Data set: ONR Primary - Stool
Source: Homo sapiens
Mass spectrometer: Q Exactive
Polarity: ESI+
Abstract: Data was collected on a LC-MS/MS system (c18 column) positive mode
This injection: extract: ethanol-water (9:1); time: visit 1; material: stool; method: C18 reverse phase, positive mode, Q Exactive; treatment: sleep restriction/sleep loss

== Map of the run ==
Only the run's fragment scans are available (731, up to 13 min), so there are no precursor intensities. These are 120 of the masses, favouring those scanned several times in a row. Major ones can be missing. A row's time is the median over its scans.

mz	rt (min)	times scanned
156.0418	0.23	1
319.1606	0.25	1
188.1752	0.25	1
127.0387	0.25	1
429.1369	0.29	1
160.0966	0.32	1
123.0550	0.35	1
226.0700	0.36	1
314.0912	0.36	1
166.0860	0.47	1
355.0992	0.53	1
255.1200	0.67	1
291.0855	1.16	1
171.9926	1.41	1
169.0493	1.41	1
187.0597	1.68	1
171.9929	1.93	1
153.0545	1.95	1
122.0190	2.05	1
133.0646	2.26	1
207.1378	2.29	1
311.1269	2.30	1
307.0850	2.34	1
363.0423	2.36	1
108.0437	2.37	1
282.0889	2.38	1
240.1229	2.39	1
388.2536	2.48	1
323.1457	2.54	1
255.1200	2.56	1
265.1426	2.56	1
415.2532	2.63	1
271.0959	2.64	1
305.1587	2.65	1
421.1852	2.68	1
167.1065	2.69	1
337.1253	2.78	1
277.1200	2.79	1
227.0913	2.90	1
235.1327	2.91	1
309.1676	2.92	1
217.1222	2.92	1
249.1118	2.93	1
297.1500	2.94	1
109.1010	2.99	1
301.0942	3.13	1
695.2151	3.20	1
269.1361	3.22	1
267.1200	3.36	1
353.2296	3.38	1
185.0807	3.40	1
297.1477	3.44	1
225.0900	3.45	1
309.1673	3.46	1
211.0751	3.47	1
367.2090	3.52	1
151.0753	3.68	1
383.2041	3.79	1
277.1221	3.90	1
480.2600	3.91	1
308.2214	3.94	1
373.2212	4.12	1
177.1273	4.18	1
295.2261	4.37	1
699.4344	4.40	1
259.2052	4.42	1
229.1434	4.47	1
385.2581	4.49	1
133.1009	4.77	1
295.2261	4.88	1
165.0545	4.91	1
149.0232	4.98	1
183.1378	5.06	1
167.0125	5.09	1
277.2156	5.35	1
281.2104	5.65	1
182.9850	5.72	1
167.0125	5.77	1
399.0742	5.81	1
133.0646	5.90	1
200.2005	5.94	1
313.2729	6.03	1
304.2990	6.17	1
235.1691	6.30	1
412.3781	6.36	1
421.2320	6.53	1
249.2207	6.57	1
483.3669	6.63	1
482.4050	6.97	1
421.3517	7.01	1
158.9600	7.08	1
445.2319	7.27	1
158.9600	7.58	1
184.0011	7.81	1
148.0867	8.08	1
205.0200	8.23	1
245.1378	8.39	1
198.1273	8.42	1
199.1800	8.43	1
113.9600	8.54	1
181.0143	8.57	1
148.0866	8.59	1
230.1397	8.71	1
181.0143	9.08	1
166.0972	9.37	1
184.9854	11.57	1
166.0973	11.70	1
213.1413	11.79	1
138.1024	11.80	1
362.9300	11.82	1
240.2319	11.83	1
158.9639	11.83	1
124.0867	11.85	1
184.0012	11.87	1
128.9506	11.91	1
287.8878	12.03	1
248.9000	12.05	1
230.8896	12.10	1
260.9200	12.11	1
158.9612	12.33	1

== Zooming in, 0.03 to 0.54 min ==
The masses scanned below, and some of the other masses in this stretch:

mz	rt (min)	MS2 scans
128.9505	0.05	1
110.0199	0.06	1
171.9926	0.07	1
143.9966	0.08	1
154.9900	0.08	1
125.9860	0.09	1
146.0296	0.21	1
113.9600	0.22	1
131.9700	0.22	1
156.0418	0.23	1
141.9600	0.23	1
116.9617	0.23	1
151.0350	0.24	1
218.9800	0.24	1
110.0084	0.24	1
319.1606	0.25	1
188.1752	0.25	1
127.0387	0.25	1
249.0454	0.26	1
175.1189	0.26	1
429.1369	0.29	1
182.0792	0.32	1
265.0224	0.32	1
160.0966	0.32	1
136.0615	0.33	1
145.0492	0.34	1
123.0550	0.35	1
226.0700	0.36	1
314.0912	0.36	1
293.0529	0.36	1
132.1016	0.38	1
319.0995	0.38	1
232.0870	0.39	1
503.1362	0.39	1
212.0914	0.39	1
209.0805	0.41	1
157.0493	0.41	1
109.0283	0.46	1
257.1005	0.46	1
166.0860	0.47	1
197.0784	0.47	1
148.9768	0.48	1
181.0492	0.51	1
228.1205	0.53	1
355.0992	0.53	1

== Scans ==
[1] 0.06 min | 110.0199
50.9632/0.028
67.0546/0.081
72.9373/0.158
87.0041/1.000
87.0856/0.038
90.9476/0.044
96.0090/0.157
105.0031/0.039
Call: Likely inorganic or metal-containing ion. (p = 0.92)

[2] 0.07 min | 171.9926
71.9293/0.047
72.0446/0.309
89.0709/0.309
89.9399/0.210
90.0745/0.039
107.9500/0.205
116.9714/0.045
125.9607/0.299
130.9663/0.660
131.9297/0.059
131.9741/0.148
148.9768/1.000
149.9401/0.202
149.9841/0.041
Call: Likely inorganic or metal-containing ion. (p = 0.80)

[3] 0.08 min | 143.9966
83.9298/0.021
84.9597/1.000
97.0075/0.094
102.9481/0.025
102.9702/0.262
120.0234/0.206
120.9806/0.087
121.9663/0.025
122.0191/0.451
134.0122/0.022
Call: Likely inorganic or metal-containing ion. This scan alone may not settle the call. (p = 0.78)

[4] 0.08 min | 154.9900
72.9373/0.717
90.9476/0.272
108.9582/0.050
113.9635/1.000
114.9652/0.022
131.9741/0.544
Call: Likely inorganic or metal-containing ion. (p = 0.80)

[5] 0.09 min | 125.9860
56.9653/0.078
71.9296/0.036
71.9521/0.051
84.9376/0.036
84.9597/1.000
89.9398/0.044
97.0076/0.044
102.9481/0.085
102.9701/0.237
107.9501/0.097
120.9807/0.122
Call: Likely inorganic or metal-containing ion. (p = 0.80)

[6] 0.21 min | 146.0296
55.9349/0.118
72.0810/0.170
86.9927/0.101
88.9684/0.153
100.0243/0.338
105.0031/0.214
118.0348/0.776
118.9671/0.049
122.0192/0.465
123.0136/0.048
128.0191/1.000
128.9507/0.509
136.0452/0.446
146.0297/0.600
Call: Likely magnesium adduct ion: MgC3H8NO4+. (p = 0.68)

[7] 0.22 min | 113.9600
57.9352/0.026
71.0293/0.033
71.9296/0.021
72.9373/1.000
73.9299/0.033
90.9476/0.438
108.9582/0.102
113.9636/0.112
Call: Likely inorganic or metal-containing ion. (p = 0.80)

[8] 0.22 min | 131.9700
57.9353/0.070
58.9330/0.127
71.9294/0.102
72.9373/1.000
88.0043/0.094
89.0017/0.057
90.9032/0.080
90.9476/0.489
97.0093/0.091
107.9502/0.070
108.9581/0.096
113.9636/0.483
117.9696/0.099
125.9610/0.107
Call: Likely inorganic or metal-containing ion. (p = 0.80)

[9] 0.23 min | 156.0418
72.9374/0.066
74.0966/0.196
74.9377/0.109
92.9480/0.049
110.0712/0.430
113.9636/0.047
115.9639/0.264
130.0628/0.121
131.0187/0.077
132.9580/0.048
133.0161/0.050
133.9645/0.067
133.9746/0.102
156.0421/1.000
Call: Likely inorganic or metal-containing ion. This scan alone may not settle the call. (p = 0.78)

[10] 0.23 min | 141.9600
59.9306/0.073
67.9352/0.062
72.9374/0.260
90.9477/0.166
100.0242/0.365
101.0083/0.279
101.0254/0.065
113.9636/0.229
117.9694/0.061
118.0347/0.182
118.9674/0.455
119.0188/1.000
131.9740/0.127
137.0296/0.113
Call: Likely inorganic or metal-containing ion. This scan alone may not settle the call. (p = 0.77)

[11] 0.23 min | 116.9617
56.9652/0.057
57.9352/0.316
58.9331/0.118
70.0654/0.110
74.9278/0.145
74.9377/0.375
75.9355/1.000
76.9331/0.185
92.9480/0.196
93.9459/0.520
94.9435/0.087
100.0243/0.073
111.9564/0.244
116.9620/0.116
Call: Likely inorganic or metal-containing ion. (p = 0.80)

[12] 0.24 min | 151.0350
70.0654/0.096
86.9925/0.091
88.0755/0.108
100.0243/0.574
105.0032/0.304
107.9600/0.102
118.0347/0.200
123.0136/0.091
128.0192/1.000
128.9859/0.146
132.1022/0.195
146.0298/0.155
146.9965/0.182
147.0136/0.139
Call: Likely magnesium adduct ion: MgC5H7N2O2+. This scan alone may not settle the call. (p = 0.77)

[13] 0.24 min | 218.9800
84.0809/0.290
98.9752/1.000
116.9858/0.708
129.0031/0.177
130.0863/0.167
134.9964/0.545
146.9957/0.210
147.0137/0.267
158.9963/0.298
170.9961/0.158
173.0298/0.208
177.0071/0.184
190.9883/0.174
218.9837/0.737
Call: No annotation.

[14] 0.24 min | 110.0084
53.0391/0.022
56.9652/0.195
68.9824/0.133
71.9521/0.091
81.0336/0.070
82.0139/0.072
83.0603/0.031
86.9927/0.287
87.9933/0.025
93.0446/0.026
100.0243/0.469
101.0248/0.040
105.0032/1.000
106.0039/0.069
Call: Likely magnesium adduct ion: MgC3H4NO2+. (p = 0.96)

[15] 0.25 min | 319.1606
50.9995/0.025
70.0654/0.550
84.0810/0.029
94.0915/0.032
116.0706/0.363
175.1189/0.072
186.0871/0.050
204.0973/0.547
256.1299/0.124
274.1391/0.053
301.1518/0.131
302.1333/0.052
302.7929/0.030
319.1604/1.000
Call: C12H23N4O6+; most likely C12H22N4O6 as [M+H]+. No structure assigned. (p = 0.79). Class: Carboxylic acids and derivatives.
Possible structures for C12H22N4O6 [M+H]+ (probability): Imidazolone A, NC(CCCN=C1NC(=O)C(CC(O)C(O)CO)N1)C(=O)O (0.21) | NC1=NC(CC(O)C(O)CO)C(=O)N1CCCC(N)C(=O)O (0.10) | NC(CCCN=C1NC(C(=O)O)CC(C(O)CO)N1)C(=O)O (in silico) (0.03) | NC(CCCN=C1NCC(C(=O)C(O)C(O)CO)N1)C(=O)O (in silico) (0.03) | none of these (0.63)
Annotated peaks: 70.0654 C4H8N+ | 84.0810 C5H10N+ | 116.0706 C5H10NO2+ | 175.1189 C6H15N4O2+ | 186.0871 C7H12N3O3+ | 204.0973 C7H14N3O4+ | 256.1299 C11H18N3O4+ | 274.1391 C11H20N3O5+ | 319.1604 precursor

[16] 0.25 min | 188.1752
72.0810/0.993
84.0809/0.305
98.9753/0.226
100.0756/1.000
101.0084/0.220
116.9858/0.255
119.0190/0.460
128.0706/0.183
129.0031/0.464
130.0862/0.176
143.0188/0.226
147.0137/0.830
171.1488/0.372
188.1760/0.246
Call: C9H22N3O+; most likely C9H21N3O as [M+H]+. No structure assigned.

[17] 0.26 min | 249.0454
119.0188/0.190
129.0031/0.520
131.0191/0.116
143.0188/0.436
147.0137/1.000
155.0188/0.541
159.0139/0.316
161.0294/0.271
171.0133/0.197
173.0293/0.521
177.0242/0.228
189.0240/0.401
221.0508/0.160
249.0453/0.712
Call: Neutral losses: CO to 221.0508, C2H4O2 to 189.0240.

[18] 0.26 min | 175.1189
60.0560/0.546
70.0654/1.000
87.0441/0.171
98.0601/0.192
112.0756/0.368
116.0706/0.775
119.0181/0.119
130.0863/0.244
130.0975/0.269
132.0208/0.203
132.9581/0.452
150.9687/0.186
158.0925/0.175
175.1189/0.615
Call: Tentatively Arginine, NC(N)=NCCCC(N)C(=O)O (C6H14N4O2, [M+H]+). (p = 0.53).
Possible structures for C6H14N4O2 [M+H]+ (probability): Arginine, NC(N)=NCCCC(N)C(=O)O (0.53) | none of these (0.47)
Annotated peaks: 70.0654 C4H8N+ | 87.0441 C4H7O2+ | 98.0601 C5H8NO+ | 116.0706 C5H10NO2+ | 130.0975 C5H12N3O+ | 158.0925 C6H12N3O2+ | 175.1189 precursor

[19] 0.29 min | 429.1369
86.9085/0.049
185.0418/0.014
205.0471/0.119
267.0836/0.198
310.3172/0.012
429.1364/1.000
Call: C17H26NaO11+; most likely C17H26O11 as [M+Na]+. No structure assigned. (p = 0.78).
Possible structures for C17H26O11 [M+Na]+ (probability): COc1cc(C(O)C(O)CO)cc(OC)c1OC1OC(CO)C(O)C(O)C1O (0.48) | none of these (0.52)
Annotated peaks: 185.0418 C6H10NaO5+ | 205.0471 C9H10NaO4+ | 267.0836 C11H16NaO6+ | 429.1364 precursor

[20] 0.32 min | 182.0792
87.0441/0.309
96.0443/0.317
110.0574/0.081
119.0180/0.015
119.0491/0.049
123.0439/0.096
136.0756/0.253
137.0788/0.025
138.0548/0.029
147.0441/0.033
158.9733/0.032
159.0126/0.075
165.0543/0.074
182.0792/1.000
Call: [M+Na]+ of C7H13NO3; a weak lead is C2:0 N-Acyl 5-aminovaleric acid, CC(=O)NCCCCC(=O)O or something close to it. Another ion of the same compound would help confirm this. (p = 0.63).
Annotated peaks: 87.0441 C4H7O2+ | 96.0443 C5H6NO+ | 110.0574 C4H9NNaO+ | 123.0439 C7H7O2+ | 182.0792 precursor

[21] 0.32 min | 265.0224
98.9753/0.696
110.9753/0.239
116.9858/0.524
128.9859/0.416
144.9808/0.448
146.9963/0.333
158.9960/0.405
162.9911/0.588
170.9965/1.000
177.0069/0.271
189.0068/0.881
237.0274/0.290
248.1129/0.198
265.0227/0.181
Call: Likely calcium adduct ion: CaC7H13O8+. (p = 0.97)

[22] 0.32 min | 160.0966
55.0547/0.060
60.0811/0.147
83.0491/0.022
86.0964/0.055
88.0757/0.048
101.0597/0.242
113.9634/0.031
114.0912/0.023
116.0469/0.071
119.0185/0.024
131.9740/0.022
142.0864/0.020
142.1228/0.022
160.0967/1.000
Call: Appears at about the same time as scan 20, and together they fit one molecule, C7H13NO3, as [M+Na]+ there and [M+H]+ here. C7H13NO3, [M+H]+: C2:0 N-Acyl 5-aminovaleric acid or an isomer (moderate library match). CC(=O)NCCCCC(=O)O. (Lipids and lipid-like molecules > Fatty Acyls).
Annotated peaks: 55.0547 C4H7+ | 60.0811 C3H10N+ | 83.0491 C5H7O+ | 88.0757 C4H10NO+ | 101.0597 C5H9O2+ | 114.0912 C6H12NO+ | 160.0967 precursor

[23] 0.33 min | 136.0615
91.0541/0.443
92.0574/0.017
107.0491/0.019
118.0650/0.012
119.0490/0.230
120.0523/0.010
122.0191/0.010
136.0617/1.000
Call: Ion formula C5H6N5+; adduct and structure open.

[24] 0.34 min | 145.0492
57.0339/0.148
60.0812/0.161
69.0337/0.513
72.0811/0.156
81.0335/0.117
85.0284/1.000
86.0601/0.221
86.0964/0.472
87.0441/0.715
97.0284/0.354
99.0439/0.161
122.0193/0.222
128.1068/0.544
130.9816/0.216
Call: Neutral losses: CH2O2 to 99.0439, C2H4O2 to 85.0284, CH2O2 + H2O to 81.0335. Small ions: 99.0439 C5H7O2+, 97.0284 C5H5O2+, 87.0441 C4H7O2+, 85.0284 C4H5O2+, 81.0335 C5H5O+, 69.0337 C4H5O+, 57.0339 C3H5O+. Possible markers: 85.0284 (the acylcarnitine marker).

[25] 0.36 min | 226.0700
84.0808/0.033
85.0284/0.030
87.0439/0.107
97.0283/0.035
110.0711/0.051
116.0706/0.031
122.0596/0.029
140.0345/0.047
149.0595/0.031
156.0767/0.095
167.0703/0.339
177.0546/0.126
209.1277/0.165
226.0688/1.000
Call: Neutral losses: C5H7NO3 to 97.0283. Small ions: 167.0703 C9H11O3+, 156.0767 C6H10N3O2+, 140.0345 C6H6NO3+, 122.0596 C7H8NO+, 116.0706 C5H10NO2+, 110.0711 C5H8N3+, 97.0283 C5H5O2+, 87.0439 C4H7O2+, 85.0284 C4H5O2+, 84.0808 C5H10N+. Possible markers: 110.0711 (histidine immonium).

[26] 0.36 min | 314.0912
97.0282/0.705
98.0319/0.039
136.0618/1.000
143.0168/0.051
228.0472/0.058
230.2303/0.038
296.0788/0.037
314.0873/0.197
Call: [M+H]+ of C11H15N5O4S, probably 5'-Deoxy-5'-(methylsulfinyl)adenosine, C[S+]([O-])CC1OC(n2cnc3c(N)ncnc32)C(O)C1O. (p = 0.71). Class: 5'-deoxyribonucleosides.
Possible structures for C11H15N5O4S [M+H]+ (probability): 5'-Deoxy-5'-(methylsulfinyl)adenosine, C[S+]([O-])CC1OC(n2cnc3c(N)ncnc32)C(O)C1O (0.71) | none of these (0.29)
Annotated peaks: 97.0282 C5H5O2+ | 136.0618 C5H6N5+ protonated adenine | 143.0168 C6H7O2S+

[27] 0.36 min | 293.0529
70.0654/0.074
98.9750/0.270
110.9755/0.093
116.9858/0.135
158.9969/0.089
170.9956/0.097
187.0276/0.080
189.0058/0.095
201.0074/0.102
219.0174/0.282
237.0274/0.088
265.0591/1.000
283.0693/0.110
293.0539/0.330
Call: Likely calcium adduct ion: CaC9H17O8+. (p = 0.96)

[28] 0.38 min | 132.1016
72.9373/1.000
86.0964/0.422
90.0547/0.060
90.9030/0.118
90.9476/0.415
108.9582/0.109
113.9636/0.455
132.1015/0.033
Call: C6H14NO2+; most likely C6H13NO2 as [M+H]+. No structure assigned. Some main peaks are unassigned, so the spectrum may be mixed.

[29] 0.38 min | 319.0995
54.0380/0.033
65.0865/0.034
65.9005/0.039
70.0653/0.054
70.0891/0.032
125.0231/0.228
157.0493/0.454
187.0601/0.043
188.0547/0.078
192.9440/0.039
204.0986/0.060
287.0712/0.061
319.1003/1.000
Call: Small ions: 157.0493 C7H9O4+, 125.0231 C6H5O3+, 70.0653 C4H8N+.

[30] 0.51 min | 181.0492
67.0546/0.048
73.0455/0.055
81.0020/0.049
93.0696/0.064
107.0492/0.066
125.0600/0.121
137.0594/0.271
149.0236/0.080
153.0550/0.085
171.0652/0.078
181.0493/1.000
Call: Ion formula C9H9O4+; adduct and structure open. (p = 0.98).
Annotated peaks: 67.0546 C5H7+ | 93.0696 C7H9+ | 107.0492 C7H7O+ | 125.0600 C7H9O2+ | 137.0594 C8H9O2+ | 149.0236 C8H5O3+ | 153.0550 C8H9O3+ | 181.0493 precursor

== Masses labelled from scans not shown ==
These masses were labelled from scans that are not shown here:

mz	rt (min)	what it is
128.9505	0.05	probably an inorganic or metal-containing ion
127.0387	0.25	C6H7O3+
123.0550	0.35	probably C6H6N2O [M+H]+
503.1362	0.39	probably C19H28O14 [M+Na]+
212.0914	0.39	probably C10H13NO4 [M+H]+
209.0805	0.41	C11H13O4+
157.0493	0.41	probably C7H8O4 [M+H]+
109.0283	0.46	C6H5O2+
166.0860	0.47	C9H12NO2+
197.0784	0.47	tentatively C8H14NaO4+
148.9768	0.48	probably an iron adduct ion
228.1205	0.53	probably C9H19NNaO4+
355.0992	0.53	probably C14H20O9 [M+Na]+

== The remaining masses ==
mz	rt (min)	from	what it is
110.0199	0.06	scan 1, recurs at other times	probably an inorganic or metal-containing ion (perhaps background, or a peak's tail)
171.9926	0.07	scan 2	probably an inorganic or metal-containing ion
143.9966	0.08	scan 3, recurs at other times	probably an inorganic or metal-containing ion (perhaps background, or a peak's tail)
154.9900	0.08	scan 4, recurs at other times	probably an inorganic or metal-containing ion (perhaps background, or a peak's tail)
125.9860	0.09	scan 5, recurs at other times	probably an inorganic or metal-containing ion (perhaps background, or a peak's tail)
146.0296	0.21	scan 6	probably a magnesium adduct ion
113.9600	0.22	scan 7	probably an inorganic or metal-containing ion
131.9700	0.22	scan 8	probably an inorganic or metal-containing ion
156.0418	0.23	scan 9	probably an inorganic or metal-containing ion
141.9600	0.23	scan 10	probably an inorganic or metal-containing ion
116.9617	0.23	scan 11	probably an inorganic or metal-containing ion
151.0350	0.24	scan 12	probably a magnesium adduct ion
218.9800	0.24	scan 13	unassigned
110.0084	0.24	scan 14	probably a magnesium adduct ion
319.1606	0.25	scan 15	probably C12H22N4O6 [M+H]+
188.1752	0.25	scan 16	probably C9H21N3O [M+H]+
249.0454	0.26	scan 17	unassigned
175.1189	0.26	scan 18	tentatively Arginine, C6H14N4O2 [M+H]+
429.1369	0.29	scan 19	probably C17H26O11 [M+Na]+
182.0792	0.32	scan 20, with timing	probably [M+Na]+ of the molecule that gives 160.0966 (tentatively C2:0 N-Acyl 5-aminovaleric acid or an isomer)
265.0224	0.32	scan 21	probably a calcium adduct ion
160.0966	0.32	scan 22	tentatively C2:0 N-Acyl 5-aminovaleric acid or an isomer, C7H13NO3 [M+H]+
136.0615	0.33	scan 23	probably C5H6N5+
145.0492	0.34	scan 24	unassigned
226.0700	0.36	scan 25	unassigned
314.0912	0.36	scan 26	likely 5'-Deoxy-5'-(methylsulfinyl)adenosine, C11H15N5O4S [M+H]+
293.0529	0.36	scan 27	probably a calcium adduct ion
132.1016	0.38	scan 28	probably C6H13NO2 [M+H]+ (the spectrum may be mixed)
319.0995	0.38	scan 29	unassigned
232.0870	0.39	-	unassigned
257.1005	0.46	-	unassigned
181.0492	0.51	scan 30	C9H9O4+

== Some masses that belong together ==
- At 0.32 min, 2 masses probably come from one molecule, tentatively C2:0 N-Acyl 5-aminovaleric acid or an isomer (C7H13NO3): 160.0966 [M+H]+ and 182.0792 [M+Na]+.